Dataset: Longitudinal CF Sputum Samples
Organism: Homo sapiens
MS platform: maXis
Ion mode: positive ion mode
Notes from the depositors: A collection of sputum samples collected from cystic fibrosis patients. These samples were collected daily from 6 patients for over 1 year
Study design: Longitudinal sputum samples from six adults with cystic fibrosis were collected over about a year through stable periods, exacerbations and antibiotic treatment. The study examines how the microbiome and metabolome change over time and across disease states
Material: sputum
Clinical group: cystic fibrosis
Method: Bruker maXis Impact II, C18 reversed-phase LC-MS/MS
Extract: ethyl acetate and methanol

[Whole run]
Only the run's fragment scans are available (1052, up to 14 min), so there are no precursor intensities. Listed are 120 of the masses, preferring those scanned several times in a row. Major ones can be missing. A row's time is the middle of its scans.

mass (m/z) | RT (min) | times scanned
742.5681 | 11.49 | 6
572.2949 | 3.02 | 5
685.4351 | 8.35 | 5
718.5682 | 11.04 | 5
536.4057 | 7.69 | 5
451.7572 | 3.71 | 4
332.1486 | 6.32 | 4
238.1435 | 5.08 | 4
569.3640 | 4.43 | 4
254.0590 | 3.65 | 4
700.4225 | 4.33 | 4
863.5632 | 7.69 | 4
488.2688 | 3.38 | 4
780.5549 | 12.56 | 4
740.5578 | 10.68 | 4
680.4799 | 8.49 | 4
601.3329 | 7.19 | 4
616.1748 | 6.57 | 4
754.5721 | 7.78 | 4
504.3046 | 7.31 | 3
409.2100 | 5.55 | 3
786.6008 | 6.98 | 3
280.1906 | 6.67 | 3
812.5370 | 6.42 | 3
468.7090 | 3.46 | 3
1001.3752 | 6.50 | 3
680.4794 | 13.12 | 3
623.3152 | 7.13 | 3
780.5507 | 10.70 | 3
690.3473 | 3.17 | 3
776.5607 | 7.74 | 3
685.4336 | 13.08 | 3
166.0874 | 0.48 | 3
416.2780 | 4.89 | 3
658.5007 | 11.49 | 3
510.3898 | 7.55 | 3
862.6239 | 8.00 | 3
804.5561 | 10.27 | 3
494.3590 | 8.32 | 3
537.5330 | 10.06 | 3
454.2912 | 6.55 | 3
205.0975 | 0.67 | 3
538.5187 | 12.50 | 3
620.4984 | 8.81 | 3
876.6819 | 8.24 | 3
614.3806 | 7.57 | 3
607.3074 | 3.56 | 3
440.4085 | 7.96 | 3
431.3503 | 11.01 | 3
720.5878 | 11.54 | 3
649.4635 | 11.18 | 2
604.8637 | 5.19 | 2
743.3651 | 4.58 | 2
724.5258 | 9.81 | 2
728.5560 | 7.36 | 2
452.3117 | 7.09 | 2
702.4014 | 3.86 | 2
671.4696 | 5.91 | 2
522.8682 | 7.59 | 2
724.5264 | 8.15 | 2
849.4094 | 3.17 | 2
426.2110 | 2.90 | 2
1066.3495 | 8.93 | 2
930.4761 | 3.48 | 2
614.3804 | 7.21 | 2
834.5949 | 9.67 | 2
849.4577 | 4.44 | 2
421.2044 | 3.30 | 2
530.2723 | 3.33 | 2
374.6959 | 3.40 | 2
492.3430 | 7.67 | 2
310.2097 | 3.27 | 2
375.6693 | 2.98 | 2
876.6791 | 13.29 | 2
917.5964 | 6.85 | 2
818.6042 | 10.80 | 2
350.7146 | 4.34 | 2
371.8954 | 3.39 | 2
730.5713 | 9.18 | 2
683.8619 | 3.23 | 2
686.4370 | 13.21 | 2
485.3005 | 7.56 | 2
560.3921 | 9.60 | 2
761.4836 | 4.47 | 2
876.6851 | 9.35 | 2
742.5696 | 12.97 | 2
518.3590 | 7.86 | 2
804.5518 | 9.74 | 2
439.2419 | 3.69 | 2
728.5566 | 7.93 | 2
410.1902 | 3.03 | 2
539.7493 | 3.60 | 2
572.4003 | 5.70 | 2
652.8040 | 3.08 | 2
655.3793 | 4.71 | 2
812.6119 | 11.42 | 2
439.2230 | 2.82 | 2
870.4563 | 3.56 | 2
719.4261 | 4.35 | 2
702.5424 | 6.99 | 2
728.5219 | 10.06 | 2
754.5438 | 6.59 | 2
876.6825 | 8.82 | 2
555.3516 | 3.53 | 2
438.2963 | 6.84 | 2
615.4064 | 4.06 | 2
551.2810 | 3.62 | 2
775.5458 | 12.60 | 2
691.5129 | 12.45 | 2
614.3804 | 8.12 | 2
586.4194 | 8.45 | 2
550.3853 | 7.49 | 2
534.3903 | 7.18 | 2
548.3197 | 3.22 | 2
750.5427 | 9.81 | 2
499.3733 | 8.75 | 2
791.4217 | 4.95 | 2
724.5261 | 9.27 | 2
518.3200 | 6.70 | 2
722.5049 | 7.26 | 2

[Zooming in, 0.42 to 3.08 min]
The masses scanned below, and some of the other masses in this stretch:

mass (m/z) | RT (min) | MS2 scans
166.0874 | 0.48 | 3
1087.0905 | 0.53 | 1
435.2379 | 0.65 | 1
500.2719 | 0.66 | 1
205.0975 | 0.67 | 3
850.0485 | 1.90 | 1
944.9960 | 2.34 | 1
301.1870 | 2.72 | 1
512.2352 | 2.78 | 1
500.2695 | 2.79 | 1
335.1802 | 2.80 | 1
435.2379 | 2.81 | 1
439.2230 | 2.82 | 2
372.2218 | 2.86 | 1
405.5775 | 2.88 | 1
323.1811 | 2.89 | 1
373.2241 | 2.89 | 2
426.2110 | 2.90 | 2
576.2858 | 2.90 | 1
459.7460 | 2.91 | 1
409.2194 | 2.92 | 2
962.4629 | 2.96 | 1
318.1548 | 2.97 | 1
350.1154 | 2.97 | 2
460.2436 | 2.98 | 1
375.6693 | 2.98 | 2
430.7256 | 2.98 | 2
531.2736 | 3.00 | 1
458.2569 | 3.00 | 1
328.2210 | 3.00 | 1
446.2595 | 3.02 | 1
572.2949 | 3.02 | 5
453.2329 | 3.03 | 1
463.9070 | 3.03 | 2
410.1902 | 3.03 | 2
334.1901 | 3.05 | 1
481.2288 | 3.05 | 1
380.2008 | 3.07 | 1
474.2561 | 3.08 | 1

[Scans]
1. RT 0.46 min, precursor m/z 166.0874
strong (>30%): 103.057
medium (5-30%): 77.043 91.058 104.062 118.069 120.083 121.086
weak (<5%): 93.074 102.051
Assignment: Ion formula probably C9H12NO2+. Much of the strong signal is not assigned to this ion.

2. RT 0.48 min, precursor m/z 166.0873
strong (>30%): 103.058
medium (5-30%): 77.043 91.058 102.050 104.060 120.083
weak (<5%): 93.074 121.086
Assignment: Ion formula probably C9H12NO2+. Much of the strong signal is not assigned to this ion.

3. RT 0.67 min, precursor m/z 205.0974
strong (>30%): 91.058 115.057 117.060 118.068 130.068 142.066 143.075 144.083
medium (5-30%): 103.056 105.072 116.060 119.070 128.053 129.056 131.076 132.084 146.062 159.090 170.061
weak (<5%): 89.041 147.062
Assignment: Ion formula probably C11H13N2O2+. This scan alone may not settle the call. Much of the strong signal is not assigned to this ion.

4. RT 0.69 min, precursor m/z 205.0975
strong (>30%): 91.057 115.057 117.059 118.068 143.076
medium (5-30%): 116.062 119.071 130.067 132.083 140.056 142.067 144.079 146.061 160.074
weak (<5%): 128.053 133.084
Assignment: Ion formula probably C11H13N2O2+. This scan alone may not settle the call. Much of the strong signal is not assigned to this ion.

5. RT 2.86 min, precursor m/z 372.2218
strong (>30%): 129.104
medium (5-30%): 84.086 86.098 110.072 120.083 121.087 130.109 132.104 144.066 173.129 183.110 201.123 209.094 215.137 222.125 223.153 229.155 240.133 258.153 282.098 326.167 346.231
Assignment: Low-mass fragments fit 144.066 C6H10NO3+, 129.104 C6H13N2O+, 121.087 C5H13O3+.

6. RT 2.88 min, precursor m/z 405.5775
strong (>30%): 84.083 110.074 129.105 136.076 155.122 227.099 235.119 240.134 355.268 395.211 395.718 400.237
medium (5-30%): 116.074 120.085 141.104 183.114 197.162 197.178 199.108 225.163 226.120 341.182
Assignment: Low-mass fragments fit 141.104 C7H13N2O+.

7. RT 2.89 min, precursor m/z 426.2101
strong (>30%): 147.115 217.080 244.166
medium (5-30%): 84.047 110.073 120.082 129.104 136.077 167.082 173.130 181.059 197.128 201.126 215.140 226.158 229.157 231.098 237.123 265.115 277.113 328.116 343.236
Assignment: Ion formula probably C22H28N5O4+. This scan alone may not settle the call. (p = 0.59).
Peaks:
  120.082: C8H10N+
  129.104: C6H13N2O+
  136.077: C8H10NO+
  167.082: C8H11N2O2+
  173.130: C8H17N2O2+
  181.059: C6H7N5O2+•
  197.128: C10H17N2O2+
  201.126: C12H15N3+•
  215.140: C10H19N2O3+
  217.080: C6H11N5O4+•
  229.157: C11H21N2O3+
  231.098: C7H13N5O4+•
  237.123: C10H15N5O2+•
  244.166: C11H22N3O3+
  328.116: C16H16N4O4+•

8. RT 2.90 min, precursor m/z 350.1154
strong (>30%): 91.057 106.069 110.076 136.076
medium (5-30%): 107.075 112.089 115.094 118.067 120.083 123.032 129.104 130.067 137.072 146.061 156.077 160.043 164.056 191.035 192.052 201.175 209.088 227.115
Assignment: Tentatively Ampicillin, CC1(C)SC2C(NC(=O)C(N)c3ccccc3)C(=O)N2C1C(=O)O or a related isomer (C16H19N3O4S, [M+H]+). (p = 0.58). Class: Lactams.
Peaks:
  91.057: C4H11S+
  106.069: C4H12NS+
  136.076: C8H10NO+
  137.072: C7H9N2O+
  146.061: C9H8NO+
  156.077: C6H10N3O2+
  160.043: C6H10NO2S+
  191.035: C10H7O4+
  209.088: C11H15NOS+•

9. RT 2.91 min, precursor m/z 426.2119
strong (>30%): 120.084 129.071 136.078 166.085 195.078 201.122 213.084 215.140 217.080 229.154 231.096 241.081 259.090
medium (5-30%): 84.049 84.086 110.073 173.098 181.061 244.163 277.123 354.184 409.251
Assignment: Ion formula probably C22H28N5O4+. This scan alone may not settle the call.

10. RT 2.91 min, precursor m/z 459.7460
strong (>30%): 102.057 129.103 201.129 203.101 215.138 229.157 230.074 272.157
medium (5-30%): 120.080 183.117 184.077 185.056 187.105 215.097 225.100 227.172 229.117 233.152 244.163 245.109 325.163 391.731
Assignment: Low-mass fragments fit 129.103 C6H13N2O+, 120.080 C8H10N+.

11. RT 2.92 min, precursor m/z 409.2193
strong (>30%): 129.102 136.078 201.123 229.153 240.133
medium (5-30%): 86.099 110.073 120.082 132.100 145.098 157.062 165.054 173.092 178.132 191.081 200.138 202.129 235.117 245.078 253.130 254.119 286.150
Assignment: Low-mass fragments fit 173.092 C7H13N2O3+, 120.082 C8H10N+.

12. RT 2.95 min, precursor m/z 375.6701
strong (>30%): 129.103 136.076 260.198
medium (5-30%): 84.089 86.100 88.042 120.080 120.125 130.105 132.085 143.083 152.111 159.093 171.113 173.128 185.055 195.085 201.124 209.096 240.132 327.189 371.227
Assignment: Low-mass fragments fit 129.103 C6H13N2O+.

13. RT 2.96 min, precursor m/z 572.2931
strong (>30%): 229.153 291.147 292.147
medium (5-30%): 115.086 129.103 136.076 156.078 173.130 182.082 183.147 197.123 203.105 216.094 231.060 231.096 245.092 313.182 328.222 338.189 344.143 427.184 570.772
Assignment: Low-mass fragments fit 136.076 C8H10NO+, 129.103 C6H13N2O+.

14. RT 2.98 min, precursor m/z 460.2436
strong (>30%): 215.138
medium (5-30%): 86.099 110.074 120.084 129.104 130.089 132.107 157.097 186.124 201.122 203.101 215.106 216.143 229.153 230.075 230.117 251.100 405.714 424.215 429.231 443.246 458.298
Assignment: Ion formula probably C25H30N7O2+. (p = 0.57).
Peaks:
  186.124: C8H16N3O2+
  215.106: C10H11N6+
  230.075: C17H10O+•
  429.231: C24H27N7O+•

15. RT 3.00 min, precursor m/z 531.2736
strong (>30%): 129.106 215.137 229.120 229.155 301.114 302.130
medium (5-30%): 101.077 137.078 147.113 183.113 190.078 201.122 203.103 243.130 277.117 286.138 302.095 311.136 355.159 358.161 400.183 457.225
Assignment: Low-mass fragments fit 147.113 C6H15N2O2+.

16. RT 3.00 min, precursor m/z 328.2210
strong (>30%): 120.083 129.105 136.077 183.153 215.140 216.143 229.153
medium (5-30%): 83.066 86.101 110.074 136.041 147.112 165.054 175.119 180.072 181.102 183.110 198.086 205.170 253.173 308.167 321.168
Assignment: Ion formula probably C16H30N3O4+. This scan alone may not settle the call. Much of the strong signal is not assigned to this ion.

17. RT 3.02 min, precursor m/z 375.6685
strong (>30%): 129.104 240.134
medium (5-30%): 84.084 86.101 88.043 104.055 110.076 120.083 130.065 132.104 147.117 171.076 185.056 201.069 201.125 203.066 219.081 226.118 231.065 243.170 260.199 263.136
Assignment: Low-mass fragments fit 147.117 C11H15+.

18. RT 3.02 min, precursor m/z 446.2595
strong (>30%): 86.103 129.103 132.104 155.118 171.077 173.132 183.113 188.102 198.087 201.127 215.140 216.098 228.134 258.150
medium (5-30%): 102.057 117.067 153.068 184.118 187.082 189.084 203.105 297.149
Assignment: Low-mass fragments fit 171.077 C7H11N2O3+, 129.103 C6H13N2O+.

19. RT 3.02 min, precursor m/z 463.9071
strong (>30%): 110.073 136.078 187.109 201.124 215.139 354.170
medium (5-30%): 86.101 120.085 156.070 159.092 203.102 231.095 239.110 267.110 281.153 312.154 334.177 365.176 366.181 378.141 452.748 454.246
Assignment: Low-mass fragments fit 159.092 C10H11N2+.

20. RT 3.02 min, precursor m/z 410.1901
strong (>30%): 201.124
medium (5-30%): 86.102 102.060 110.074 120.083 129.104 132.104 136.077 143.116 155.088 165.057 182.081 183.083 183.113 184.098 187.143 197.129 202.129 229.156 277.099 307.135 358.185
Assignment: C19H28N3O7+; most likely C19H27N3O7 as [M+H]+. No structure assigned. (p = 0.83).
Chance of each structure for C19H27N3O7 [M+H]+:
  0.19 Glu-Val-Tyr, CC(C)C(NC(=O)C(N)CCC(=O)O)C(=O)NC(Cc1ccc(O)cc1)C(=O)O
  0.12 Val-Glu-Tyr, CC(C)C(N)C(=O)NC(CCC(=O)O)C(=O)NC(Cc1ccc(O)cc1)C(=O)O
  0.07 Asp-Ile-Tyr, CCC(C)C(NC(=O)C(N)CC(=O)O)C(=O)NC(Cc1ccc(O)cc1)C(=O)O
  0.06 Asp-Leu-Tyr, CC(C)CC(NC(=O)C(N)CC(=O)O)C(=O)NC(Cc1ccc(O)cc1)C(=O)O
  0.56 other
Peaks:
  183.113: C9H15N2O2+
  184.098: C9H14NO3+
  197.129: C10H17N2O2+
  201.124: C9H17N2O3+
  229.156: C11H21N2O3+
  277.099: C17H13N2O2+

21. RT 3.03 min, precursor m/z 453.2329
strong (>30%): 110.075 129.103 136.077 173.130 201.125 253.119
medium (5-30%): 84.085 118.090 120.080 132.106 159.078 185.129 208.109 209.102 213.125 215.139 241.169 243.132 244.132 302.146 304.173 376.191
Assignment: Ion formula probably C21H33N4O7+. (p = 0.61).
Chance of each structure for C21H32N4O7 [M+H]+:
  0.20 CC(C)CC(NC(=O)C(N)CO)C(=O)NC(Cc1ccc(O)cc1)C(=O)NC(C)C(=O)O
  0.03 CCC(C)C(NC(=O)C(N)CO)C(=O)NC(Cc1ccc(O)cc1)C(=O)NC(C)C(=O)O (in silico)
  0.77 other
Peaks:
  129.103: C6H13N2O+
  136.077: C8H10NO+
  185.129: C9H17N2O2+
  201.125: C9H17N2O3+
  208.109: C10H14N3O2+
  209.102: C8H17O6+
  213.125: C10H17N2O3+
  215.139: C10H19N2O3+
  243.132: C6H19N4O6+
  253.119: C12H17N2O4+

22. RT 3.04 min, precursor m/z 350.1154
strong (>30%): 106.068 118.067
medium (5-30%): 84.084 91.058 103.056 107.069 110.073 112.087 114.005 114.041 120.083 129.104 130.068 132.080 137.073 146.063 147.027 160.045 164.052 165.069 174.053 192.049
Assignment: Ion formula C16H20N3O4S+; adduct and structure open. This scan alone may not settle the call.

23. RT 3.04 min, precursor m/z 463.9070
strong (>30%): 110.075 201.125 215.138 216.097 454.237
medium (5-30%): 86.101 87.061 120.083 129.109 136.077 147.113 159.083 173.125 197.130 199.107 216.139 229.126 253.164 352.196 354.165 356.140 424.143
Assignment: Low-mass fragments fit 147.113 C6H15N2O2+, 136.077 C8H10NO+.

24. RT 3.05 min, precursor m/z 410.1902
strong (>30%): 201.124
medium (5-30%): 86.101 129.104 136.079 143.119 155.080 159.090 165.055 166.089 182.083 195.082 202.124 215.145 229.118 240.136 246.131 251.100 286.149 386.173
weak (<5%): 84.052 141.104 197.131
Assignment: C19H28N3O7+; most likely C19H27N3O7 as [M+H]+. No structure assigned. (p = 0.82).
Chance of each structure for C19H27N3O7 [M+H]+:
  0.14 Asp-Ile-Tyr, CCC(C)C(NC(=O)C(N)CC(=O)O)C(=O)NC(Cc1ccc(O)cc1)C(=O)O
  0.12 Ile-Asp-Tyr, CCC(C)C(N)C(=O)NC(CC(=O)O)C(=O)NC(Cc1ccc(O)cc1)C(=O)O
  0.09 Asp-Leu-Tyr, CC(C)CC(NC(=O)C(N)CC(=O)O)C(=O)NC(Cc1ccc(O)cc1)C(=O)O
  0.07 Leu-Asp-Tyr, CC(C)CC(N)C(=O)NC(CC(=O)O)C(=O)NC(Cc1ccc(O)cc1)C(=O)O
  0.58 other
Peaks:
  141.104: C7H13N2O+
  143.119: C7H15N2O+
  165.055: C9H9O3+
  182.083: C9H12NO3+
  195.082: C14H11O+
  197.131: C10H17N2O2+
  201.124: C9H17N2O3+
  215.145: C15H19O+
  229.118: C10H17N2O4+
  240.136: C11H18N3O3+

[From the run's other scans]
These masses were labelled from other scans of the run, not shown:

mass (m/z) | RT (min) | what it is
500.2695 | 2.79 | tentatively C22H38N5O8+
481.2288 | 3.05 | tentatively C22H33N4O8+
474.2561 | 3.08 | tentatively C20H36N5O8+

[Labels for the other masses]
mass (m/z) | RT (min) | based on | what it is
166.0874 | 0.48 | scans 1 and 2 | tentatively C9H12NO2+ (the spectrum may be mixed)
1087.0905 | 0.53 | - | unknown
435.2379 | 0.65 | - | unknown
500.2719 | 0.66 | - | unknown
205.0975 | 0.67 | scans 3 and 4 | tentatively C11H13N2O2+ (the spectrum may be mixed)
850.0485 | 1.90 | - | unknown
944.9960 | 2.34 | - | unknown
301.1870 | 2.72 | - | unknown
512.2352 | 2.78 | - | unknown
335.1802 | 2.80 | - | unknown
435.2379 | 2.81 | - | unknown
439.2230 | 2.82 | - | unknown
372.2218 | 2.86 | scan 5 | unknown
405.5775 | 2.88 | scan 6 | unknown
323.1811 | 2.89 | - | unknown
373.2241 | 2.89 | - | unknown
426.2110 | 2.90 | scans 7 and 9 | tentatively C22H28N5O4+
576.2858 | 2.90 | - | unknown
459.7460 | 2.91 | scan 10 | unknown
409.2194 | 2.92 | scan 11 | unknown
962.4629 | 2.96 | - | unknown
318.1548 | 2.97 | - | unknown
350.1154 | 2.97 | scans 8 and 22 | tentatively Ampicillin or an isomer, C16H19N3O4S [M+H]+
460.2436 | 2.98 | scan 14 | tentatively C25H30N7O2+
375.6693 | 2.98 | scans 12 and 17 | unknown
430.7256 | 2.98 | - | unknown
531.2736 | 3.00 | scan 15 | unknown
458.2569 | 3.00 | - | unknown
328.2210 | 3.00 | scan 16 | tentatively C16H30N3O4+ (the spectrum may be mixed)
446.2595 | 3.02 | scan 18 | unknown
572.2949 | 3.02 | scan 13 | unknown
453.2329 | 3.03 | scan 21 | tentatively C21H33N4O7+
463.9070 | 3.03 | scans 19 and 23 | unknown
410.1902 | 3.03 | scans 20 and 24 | probably C19H27N3O7 [M+H]+
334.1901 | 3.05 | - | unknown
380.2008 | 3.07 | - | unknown